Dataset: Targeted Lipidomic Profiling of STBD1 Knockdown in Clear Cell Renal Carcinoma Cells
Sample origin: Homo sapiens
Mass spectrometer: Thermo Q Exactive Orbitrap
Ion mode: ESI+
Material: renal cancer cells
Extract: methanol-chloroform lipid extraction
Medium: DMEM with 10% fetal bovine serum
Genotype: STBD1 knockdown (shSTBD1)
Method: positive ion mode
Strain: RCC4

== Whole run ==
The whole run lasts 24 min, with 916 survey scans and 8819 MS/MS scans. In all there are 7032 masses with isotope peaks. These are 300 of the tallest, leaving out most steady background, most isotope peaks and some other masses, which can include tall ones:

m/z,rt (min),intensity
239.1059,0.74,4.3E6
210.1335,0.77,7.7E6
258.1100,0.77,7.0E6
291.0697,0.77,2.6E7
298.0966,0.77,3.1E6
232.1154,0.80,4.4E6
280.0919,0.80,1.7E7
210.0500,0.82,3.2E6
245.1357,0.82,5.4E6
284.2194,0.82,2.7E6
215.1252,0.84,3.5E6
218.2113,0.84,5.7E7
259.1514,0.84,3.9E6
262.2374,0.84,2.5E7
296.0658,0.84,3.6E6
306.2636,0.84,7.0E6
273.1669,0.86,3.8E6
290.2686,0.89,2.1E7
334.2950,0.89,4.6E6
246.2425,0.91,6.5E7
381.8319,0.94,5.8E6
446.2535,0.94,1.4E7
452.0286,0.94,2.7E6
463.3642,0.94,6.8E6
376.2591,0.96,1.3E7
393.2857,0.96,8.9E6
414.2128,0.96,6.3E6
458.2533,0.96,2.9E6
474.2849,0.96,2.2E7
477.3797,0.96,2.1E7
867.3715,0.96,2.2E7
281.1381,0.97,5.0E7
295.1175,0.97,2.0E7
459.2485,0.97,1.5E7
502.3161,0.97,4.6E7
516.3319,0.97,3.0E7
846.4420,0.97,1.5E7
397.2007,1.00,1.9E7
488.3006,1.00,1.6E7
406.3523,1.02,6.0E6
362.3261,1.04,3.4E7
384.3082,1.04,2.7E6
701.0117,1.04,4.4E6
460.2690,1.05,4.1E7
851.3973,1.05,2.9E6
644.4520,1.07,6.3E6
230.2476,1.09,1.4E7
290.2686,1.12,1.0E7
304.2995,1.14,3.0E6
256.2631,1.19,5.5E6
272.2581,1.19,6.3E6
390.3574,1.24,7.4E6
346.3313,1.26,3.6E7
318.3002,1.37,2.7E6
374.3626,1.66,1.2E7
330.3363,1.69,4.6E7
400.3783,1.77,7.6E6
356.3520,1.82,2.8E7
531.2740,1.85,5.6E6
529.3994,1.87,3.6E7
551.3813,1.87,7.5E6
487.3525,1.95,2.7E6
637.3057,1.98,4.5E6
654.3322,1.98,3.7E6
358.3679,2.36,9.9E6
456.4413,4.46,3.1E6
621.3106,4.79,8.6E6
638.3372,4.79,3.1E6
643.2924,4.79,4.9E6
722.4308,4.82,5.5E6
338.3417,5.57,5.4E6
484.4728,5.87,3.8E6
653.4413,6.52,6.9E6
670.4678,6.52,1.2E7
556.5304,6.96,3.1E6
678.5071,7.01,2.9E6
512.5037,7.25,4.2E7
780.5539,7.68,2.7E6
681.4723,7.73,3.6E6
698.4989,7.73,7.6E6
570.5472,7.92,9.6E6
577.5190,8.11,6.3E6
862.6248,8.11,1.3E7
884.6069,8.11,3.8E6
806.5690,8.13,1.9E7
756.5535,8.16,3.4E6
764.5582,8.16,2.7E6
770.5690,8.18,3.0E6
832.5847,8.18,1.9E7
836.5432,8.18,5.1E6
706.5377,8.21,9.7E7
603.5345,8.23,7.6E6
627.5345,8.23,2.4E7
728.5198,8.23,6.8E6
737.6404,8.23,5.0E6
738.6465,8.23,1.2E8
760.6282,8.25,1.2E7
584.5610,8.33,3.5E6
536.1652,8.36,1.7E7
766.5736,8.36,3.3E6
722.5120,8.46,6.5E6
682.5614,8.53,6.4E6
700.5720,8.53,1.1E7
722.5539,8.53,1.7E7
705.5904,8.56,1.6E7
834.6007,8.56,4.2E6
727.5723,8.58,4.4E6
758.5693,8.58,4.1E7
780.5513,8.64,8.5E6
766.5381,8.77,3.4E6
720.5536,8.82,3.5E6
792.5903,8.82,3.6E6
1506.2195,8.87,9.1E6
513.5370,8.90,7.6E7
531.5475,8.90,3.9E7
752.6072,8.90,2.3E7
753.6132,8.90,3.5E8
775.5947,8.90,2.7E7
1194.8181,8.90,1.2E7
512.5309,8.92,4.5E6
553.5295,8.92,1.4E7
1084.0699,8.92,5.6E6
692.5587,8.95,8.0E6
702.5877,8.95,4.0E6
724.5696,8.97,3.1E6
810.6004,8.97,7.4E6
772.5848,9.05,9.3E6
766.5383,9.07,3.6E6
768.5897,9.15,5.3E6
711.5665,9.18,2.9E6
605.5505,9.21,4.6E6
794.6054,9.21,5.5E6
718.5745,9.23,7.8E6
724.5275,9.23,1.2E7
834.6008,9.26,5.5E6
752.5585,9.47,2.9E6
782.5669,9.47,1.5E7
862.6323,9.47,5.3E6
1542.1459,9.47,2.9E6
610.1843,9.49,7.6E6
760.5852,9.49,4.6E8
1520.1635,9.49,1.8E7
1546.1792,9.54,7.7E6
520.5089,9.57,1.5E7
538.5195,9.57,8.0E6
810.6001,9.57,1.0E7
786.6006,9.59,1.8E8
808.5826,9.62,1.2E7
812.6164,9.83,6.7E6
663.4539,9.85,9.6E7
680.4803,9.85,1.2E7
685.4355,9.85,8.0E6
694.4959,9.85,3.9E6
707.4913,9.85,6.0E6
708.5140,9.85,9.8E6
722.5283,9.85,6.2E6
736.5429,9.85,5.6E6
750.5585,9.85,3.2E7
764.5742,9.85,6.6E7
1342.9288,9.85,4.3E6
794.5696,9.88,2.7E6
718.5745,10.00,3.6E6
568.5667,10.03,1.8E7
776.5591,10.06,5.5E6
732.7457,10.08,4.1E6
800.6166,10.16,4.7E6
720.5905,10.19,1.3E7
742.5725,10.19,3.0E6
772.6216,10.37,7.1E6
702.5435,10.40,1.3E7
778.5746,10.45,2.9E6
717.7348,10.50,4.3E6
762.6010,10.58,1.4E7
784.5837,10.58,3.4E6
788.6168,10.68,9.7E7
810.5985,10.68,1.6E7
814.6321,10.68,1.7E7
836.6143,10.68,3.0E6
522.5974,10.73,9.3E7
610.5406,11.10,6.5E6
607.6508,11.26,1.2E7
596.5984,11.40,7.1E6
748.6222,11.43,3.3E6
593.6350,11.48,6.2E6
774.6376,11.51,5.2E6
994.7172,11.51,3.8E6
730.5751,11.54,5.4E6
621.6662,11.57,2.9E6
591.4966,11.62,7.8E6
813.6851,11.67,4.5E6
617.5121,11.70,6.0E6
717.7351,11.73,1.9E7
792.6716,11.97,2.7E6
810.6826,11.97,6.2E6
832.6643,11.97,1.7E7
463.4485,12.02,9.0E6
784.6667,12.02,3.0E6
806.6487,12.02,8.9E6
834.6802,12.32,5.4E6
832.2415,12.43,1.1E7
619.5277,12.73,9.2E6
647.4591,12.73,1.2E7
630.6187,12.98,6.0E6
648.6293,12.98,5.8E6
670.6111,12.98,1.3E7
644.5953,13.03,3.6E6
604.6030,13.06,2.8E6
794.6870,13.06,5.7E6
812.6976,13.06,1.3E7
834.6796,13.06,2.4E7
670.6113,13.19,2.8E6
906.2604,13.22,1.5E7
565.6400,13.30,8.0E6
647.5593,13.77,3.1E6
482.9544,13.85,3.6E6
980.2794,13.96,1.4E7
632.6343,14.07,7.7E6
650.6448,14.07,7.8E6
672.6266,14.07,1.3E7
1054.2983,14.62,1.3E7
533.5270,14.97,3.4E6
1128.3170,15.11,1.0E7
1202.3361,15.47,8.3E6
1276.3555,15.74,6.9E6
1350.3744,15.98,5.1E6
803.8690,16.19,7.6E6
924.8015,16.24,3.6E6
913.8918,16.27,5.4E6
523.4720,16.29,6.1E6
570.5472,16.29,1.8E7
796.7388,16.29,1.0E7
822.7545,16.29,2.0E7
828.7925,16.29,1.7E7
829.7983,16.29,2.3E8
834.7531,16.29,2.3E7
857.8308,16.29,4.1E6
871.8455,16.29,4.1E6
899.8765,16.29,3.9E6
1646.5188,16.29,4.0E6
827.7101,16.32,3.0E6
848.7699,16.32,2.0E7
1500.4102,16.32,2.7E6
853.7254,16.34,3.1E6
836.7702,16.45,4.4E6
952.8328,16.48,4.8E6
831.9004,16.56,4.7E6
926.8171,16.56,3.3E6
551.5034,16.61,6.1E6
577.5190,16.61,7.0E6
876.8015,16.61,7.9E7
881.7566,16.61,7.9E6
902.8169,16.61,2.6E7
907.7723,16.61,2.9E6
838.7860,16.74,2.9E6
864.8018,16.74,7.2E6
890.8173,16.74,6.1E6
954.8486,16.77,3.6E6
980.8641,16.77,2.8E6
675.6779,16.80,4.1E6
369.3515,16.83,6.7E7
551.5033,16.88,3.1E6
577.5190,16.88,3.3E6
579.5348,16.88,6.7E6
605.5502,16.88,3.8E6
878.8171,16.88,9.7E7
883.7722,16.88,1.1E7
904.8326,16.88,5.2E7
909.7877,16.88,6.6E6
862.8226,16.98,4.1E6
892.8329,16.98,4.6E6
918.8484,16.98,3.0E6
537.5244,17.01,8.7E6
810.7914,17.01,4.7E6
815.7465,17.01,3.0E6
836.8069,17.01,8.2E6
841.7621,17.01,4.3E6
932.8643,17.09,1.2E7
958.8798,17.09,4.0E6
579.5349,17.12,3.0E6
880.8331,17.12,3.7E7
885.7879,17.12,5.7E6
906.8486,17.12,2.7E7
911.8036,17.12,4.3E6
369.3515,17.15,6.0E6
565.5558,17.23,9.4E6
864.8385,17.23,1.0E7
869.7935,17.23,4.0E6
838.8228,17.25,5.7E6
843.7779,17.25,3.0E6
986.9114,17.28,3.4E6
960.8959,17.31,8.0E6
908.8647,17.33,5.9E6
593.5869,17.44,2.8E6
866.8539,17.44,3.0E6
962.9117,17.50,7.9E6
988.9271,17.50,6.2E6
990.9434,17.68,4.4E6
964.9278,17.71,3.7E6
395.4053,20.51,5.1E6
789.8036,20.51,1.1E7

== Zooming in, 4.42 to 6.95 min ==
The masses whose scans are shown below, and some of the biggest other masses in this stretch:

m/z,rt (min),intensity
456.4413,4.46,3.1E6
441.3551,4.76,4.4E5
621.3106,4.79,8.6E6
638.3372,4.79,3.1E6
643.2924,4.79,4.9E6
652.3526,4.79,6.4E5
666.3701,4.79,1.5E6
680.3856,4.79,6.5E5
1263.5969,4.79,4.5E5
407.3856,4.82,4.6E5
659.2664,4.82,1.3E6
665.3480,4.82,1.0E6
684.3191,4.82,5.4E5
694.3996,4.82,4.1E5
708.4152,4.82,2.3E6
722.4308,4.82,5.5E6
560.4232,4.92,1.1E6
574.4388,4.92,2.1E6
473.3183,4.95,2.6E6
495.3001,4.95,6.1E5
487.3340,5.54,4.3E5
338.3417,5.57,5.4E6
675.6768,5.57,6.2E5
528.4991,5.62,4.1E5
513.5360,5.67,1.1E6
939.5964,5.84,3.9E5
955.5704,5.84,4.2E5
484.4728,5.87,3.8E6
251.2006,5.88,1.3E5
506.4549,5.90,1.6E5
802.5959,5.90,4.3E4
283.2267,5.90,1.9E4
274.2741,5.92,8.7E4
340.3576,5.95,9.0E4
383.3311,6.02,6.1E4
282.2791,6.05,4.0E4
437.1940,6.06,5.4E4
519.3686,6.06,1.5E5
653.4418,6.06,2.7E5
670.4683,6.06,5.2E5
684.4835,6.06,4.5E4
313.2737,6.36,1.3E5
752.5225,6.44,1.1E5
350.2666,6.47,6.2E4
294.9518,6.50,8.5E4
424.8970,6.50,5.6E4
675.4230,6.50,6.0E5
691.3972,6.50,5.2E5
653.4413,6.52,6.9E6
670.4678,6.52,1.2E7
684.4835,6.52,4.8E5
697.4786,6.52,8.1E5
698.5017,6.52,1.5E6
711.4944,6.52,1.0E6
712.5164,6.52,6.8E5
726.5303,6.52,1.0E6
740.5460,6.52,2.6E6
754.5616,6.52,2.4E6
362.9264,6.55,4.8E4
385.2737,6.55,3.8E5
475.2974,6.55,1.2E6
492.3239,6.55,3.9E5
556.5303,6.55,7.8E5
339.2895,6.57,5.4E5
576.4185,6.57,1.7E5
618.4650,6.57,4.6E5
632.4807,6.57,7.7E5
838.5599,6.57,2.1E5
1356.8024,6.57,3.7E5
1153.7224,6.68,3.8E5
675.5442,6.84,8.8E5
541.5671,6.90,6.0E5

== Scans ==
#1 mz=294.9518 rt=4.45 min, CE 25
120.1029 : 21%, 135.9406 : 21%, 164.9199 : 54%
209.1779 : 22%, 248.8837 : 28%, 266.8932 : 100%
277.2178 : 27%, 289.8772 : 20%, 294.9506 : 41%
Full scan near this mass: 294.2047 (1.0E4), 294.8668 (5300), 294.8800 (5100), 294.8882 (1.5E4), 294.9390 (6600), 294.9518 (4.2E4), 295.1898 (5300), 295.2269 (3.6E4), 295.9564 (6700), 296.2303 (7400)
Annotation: Reads as inorganic or metal-containing ion. The spectrum may be mixed.

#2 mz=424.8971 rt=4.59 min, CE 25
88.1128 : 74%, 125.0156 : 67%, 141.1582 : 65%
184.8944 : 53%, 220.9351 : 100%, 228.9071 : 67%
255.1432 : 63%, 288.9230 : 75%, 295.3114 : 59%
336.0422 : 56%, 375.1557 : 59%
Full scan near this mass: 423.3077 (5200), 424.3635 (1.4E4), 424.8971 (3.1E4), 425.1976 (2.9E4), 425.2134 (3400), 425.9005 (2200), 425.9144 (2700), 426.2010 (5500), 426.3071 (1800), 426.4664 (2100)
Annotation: Reads as inorganic or metal-containing ion. A better scan would help confirm this. The spectrum may be mixed.

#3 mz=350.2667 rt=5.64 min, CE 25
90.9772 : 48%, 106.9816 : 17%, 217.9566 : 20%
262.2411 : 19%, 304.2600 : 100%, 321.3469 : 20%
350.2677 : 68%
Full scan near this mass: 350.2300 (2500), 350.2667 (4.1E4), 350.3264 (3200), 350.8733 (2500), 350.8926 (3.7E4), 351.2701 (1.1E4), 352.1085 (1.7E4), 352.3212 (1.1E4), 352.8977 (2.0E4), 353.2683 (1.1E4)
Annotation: Best ion formula, uncertain: C19H37NNaO3+. A better scan would help confirm this.

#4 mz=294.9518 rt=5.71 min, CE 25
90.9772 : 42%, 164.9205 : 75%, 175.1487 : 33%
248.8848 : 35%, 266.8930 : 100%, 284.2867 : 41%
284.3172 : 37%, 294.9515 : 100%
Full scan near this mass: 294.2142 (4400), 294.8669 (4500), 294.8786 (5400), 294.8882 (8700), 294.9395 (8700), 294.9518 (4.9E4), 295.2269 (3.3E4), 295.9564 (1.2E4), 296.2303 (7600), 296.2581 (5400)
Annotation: Reads as inorganic or metal-containing ion. A better scan would help confirm this. The spectrum may be mixed.

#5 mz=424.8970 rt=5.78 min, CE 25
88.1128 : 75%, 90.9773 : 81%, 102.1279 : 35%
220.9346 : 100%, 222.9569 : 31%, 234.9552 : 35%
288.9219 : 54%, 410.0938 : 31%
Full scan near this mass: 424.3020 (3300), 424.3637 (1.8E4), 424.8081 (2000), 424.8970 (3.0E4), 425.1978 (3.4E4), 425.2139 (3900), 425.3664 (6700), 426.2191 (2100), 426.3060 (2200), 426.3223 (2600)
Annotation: Reads as inorganic or metal-containing ion. The spectrum may be mixed.

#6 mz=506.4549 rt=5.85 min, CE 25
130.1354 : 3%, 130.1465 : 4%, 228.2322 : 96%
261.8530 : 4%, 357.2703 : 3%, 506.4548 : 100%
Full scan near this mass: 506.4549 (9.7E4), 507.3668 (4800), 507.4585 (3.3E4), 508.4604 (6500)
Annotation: Best ion formula, uncertain: C30H61NNaO3+. Another ion of the same compound would help confirm this.

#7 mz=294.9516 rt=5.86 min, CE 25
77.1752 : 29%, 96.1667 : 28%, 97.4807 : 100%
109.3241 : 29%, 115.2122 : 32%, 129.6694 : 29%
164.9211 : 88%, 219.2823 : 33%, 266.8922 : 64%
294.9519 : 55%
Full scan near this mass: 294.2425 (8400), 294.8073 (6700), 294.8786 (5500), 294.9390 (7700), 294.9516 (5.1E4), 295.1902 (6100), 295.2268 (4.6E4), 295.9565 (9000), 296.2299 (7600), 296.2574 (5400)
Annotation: Reads as inorganic or metal-containing ion. A better scan would help confirm this. The spectrum may be mixed.

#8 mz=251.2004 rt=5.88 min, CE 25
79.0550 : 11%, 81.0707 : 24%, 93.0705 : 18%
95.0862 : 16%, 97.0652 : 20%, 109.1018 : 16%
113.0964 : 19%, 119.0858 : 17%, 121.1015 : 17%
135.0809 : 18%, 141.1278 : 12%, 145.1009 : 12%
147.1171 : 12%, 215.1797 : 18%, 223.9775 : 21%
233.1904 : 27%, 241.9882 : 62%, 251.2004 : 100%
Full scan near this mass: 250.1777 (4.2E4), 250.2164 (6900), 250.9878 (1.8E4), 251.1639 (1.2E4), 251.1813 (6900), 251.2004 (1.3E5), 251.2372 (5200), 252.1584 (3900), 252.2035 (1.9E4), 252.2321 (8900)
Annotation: Composition C16H27O2+; not identified further.
Fragment ions: m/z 79.0550 C6H7+; m/z 81.0707 C6H9+; m/z 93.0705 C7H9+; m/z 95.0862 C7H11+; m/z 97.0652 C6H9O+; m/z 109.1018 C8H13+; m/z 113.0964 C7H13O+; m/z 119.0858 C9H11+; m/z 121.1015 C9H13+; m/z 135.0809 C9H11O+; m/z 141.1278 C9H17O+; m/z 147.1171 C11H15+; m/z 215.1797 C16H23+ loss of 2 H2O; m/z 233.1904 C16H25O+ loss of H2O; m/z 251.2004 C16H27O2+ (precursor)

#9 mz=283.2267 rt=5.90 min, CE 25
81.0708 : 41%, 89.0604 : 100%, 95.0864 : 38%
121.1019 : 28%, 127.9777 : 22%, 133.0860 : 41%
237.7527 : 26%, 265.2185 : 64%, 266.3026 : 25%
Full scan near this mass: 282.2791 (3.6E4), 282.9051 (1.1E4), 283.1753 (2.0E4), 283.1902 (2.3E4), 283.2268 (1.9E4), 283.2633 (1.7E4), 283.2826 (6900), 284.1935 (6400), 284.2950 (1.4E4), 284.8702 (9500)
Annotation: Likely formula C17H30O3 ([M+H]+, ion C17H31O3+). The spectrum may be mixed.
Fragment ions: m/z 81.0708 C6H9+; m/z 95.0864 C7H11+; m/z 121.1019 C9H13+; m/z 265.2185 C17H29O2+ loss of H2O

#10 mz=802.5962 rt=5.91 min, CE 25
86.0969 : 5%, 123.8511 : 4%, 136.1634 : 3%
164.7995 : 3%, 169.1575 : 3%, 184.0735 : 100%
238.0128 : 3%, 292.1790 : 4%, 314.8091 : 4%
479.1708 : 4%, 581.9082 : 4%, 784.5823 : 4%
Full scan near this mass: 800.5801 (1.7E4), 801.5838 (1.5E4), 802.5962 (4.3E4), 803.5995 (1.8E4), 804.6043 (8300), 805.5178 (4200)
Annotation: Likely the lipid PC 36:2;O (C44H84NO9P, [M+H]+). A better scan would help confirm this.
Fragment ions: m/z 86.0969 C5H12N+; m/z 184.0735 C5H15NO4P+

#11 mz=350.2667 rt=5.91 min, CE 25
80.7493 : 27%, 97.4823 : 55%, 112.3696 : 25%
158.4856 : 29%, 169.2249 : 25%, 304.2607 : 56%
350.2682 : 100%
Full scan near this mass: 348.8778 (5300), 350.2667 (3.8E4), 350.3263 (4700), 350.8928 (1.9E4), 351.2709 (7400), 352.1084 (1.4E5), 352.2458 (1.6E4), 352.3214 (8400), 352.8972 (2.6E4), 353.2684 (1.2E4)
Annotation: Best ion formula, uncertain: C19H37NNaO3+. A better scan would help confirm this. Some main peaks are unassigned, so the spectrum may be mixed.

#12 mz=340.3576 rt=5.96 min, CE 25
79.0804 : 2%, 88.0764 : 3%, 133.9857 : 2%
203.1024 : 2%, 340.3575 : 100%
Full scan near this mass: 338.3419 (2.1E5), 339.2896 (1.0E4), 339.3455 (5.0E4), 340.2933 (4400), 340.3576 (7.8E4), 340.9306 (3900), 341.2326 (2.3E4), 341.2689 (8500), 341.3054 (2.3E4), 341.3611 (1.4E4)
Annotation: Composition C22H46NO+; not identified further. A better scan would help confirm this.

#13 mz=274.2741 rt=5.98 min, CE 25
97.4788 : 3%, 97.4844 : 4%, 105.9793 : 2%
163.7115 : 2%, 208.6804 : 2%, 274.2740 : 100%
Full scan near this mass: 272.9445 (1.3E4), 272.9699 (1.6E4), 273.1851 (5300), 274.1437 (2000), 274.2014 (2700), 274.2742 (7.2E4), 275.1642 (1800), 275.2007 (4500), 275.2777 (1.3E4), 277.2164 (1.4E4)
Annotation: Best ion formula, uncertain: C16H36NO2+. A better scan would help confirm this.

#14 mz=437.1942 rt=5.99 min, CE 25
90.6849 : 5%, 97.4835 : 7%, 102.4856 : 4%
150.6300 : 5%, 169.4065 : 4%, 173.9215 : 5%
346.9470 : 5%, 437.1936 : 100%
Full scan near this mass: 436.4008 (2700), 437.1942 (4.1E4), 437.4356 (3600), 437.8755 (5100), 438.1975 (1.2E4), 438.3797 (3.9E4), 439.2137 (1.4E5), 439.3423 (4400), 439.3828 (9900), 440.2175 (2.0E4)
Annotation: Best ion formula, uncertain: C24H30NaO6+. Another ion of the same compound would help confirm this.

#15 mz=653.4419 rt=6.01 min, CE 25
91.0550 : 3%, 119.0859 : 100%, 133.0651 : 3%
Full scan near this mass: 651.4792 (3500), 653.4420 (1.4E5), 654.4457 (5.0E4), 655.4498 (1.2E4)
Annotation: Best ion formula, uncertain: C40H61O7+. Another ion of the same compound would help confirm this.
Fragment ions: m/z 119.0859 C9H11+

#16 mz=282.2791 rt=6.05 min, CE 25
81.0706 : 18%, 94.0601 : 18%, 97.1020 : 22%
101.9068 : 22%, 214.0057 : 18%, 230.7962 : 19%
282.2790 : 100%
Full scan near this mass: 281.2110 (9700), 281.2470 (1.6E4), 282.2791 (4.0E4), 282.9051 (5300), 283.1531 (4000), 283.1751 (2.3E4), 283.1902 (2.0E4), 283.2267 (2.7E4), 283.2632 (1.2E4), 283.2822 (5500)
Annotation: Best ion formula, uncertain: C18H36NO+.

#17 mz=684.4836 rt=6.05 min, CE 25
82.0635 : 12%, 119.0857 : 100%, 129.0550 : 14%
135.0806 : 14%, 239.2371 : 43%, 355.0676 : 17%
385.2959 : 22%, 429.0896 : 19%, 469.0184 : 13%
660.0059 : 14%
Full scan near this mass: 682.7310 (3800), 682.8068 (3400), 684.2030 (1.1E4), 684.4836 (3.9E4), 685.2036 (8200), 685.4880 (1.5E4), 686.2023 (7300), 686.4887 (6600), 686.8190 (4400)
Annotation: Fragments with one fitting formula: 135.0806 C9H11O+, 129.0550 C6H9O3+, 119.0857 C9H11+.

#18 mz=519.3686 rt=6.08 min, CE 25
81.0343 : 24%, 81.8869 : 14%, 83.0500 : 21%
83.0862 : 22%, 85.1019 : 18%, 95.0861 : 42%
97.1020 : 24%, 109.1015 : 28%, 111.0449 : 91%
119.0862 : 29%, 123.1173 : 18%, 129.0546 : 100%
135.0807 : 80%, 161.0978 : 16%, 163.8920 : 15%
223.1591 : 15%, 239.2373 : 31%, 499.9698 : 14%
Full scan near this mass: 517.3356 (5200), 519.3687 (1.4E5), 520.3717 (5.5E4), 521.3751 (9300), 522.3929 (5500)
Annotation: Best ion formula, uncertain: C31H51O6+.
Fragment ions: m/z 81.0343 C5H5O+; m/z 83.0500 C5H7O+; m/z 83.0862 C6H11+; m/z 85.1019 C6H13+; m/z 95.0861 C7H11+; m/z 97.1020 C7H13+; m/z 109.1015 C8H13+; m/z 111.0449 C6H7O2+; m/z 119.0862 C9H11+; m/z 123.1173 C9H15+; m/z 129.0546 C6H9O3+; m/z 135.0807 C9H11O+; m/z 161.0978 C11H13O+; m/z 239.2373 C16H31O+

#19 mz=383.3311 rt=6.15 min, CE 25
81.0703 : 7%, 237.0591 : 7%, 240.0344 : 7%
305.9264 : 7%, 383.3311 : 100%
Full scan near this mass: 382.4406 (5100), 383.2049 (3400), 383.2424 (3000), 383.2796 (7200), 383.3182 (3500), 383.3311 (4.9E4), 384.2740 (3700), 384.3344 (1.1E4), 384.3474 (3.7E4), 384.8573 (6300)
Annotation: Best ion formula, uncertain: C27H43O+. A better scan would help confirm this.

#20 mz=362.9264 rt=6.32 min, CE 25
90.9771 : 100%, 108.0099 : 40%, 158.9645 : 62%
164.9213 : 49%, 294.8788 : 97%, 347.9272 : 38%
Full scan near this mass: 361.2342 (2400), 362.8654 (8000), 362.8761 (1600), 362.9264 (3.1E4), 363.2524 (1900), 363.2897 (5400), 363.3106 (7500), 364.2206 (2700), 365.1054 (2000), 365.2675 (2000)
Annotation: Reads as salt cluster ion.

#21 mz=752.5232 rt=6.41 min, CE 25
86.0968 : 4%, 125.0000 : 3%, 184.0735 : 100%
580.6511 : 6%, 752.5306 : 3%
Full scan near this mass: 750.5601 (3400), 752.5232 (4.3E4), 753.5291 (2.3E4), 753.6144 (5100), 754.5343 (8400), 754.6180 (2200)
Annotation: Lipid: PC 34:5 (C42H74NO8P, [M+H]+).
Fragment ions: m/z 86.0968 C5H12N+; m/z 184.0735 C5H15NO4P+; m/z 752.5306 C42H75NO8P+ (precursor)

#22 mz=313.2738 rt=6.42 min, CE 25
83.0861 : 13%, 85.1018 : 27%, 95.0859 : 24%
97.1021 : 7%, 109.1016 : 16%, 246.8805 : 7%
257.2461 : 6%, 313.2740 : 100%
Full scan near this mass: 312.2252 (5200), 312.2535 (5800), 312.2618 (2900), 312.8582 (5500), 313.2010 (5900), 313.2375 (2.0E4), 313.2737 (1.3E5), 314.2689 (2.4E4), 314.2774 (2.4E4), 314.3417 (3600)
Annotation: Composition C19H37O3+; not identified further. Class: Glycerolipids.
Fragment ions: m/z 83.0861 C6H11+; m/z 85.1018 C6H13+; m/z 95.0859 C7H11+; m/z 97.1021 C7H13+; m/z 109.1016 C8H13+; m/z 313.2740 C19H37O3+ (precursor)

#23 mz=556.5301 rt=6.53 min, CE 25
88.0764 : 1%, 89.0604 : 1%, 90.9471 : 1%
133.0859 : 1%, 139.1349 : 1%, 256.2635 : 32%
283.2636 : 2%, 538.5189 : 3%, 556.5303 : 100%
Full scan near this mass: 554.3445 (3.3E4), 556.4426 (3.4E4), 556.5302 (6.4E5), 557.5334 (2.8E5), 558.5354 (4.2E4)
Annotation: Composition C34H70NO4+; not identified further.

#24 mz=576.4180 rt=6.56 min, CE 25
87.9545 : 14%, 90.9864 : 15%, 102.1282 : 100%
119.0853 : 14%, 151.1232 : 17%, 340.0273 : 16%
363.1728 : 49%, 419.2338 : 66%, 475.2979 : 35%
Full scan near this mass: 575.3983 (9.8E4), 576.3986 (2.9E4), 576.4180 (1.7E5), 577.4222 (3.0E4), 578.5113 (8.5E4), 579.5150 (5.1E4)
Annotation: Fragments with one fitting formula: 151.1232 C9H15N2+, 102.1282 C6H16N+.

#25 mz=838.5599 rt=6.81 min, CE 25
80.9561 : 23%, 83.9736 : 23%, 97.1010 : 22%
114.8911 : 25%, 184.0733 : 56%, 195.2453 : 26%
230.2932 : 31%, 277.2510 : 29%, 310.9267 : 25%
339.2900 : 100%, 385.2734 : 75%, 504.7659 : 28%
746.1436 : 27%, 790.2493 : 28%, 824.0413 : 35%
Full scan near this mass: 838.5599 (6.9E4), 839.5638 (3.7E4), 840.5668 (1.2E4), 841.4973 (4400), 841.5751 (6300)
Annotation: Composition C46H81NO10P+; not identified further.

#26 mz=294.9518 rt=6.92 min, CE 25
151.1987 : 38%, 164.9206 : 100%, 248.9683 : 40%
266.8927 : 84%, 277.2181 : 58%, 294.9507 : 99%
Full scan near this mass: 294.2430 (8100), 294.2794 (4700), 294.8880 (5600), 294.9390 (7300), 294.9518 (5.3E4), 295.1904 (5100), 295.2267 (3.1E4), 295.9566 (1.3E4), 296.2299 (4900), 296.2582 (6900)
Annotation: Reads as inorganic or metal-containing ion. The spectrum may be mixed.

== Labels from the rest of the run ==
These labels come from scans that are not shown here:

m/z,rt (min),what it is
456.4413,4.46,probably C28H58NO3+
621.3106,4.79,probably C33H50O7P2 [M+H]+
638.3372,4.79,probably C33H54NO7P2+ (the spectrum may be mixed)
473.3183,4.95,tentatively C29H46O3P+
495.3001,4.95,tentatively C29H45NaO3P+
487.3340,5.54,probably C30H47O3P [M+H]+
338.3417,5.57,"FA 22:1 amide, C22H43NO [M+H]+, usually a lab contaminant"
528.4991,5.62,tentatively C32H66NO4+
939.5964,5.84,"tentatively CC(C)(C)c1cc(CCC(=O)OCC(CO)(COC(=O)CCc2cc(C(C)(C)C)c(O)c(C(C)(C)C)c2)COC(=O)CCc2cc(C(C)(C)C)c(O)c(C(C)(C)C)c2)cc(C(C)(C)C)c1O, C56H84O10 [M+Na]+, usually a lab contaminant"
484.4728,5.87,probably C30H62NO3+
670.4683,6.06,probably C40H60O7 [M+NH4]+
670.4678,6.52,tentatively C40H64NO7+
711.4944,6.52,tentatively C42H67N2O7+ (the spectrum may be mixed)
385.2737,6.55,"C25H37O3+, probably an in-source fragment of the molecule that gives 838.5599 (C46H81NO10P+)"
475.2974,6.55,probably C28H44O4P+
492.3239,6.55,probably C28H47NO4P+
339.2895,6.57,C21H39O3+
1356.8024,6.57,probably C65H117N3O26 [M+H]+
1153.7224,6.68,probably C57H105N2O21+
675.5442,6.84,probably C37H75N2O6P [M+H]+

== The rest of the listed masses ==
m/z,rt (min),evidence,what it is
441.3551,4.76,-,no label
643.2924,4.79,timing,probably [M+Na]+ of the molecule that gives 621.3106 (C33H50O7P2)
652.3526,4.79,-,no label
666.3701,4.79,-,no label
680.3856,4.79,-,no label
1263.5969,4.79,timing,probably [2M+Na]+ of the molecule that gives 621.3106 (C33H50O7P2)
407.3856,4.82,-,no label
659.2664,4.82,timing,probably [M+K]+ of the molecule that gives 621.3106 (C33H50O7P2)
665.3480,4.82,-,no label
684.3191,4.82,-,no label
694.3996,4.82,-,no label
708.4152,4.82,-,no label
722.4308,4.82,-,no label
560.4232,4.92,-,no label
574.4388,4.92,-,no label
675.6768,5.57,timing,"probably [2M+H]+ of the molecule that gives 338.3417 (FA 22:1 amide), usually a lab contaminant"
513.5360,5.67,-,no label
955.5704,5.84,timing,"probably [M+K]+ of the molecule that gives 939.5964 (C56H84O10), usually a lab contaminant"
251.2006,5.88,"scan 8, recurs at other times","C16H27O2+ (perhaps background, or a peak's tail)"
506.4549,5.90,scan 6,tentatively C30H61NNaO3+
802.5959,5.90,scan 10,"likely PC 36:2;O, C44H84NO9P [M+H]+"
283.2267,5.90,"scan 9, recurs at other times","probably C17H30O3 [M+H]+ (the spectrum may be mixed) (perhaps background, or a peak's tail)"
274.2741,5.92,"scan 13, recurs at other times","tentatively C16H36NO2+ (perhaps background, or a peak's tail)"
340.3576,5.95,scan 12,probably C22H46NO+
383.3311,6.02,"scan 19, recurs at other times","tentatively C27H43O+ (perhaps background, or a peak's tail)"
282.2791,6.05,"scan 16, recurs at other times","tentatively C18H36NO+ (perhaps background, or a peak's tail)"
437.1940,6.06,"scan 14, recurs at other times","tentatively C24H30NaO6+ (perhaps background, or a peak's tail)"
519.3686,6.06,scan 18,tentatively C31H51O6+
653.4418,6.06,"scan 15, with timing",probably [M+H]+ of the molecule that gives 670.4683 (C40H60O7)
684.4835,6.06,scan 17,no label
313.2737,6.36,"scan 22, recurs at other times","C19H37O3+ (perhaps background, or a peak's tail)"
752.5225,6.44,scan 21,"PC 34:5, C42H74NO8P [M+H]+"
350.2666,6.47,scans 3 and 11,tentatively C19H37NNaO3+
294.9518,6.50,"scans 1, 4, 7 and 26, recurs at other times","probably an inorganic or metal-containing ion (perhaps background, or a peak's tail)"
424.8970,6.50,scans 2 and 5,probably an inorganic or metal-containing ion
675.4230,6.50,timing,probably [M+Na]+ of the molecule that gives 670.4678 (tentatively C40H60O7)
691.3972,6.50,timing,probably [M+K]+ of the molecule that gives 670.4678 (tentatively C40H60O7)
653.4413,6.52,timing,probably [M+H]+ of the molecule that gives 670.4678 (tentatively C40H60O7)
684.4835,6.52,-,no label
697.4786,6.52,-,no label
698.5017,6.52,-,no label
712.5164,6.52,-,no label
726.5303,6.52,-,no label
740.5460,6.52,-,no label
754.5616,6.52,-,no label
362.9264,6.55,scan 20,probably a salt cluster ion
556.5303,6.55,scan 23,probably C34H70NO4+
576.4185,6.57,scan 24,no label
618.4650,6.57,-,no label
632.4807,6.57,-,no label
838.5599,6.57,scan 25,probably C46H81NO10P+
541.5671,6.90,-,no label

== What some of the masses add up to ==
- At 4.79 min, 4 masses probably come from one molecule, C33H50O7P2: 621.3106 [M+H]+, 643.2924 [M+Na]+, 659.2664 [M+K]+ and 1263.5969 [2M+Na]+.
- At 5.57 min, 2 masses probably come from one molecule, FA 22:1 amide (C22H43NO), usually a lab contaminant: 338.3417 [M+H]+ and 675.6768 [2M+H]+.
- At 5.84 min, 2 masses probably come from one molecule, tentatively CC(C)(C)c1cc(CCC(=O)OCC(CO)(COC(=O)CCc2cc(C(C)(C)C)c(O)c(C(C)(C)C)c2)COC(=O)CCc2cc(C(C)(C)C)c(O)c(C(C)(C)C)c2)cc(C(C)(C)C)c1O (C56H84O10), usually a lab contaminant: 939.5964 [M+Na]+ and 955.5704 [M+K]+.
- At 6.06 min, 2 masses probably come from one molecule, C40H60O7: 670.4683 [M+NH4]+ and 653.4418 [M+H]+.
- At 6.52 min, 4 masses probably come from one molecule, C40H60O7: 670.4678 [M+NH4]+, 653.4413 [M+H]+, 675.4230 [M+Na]+ and 691.3972 [M+K]+.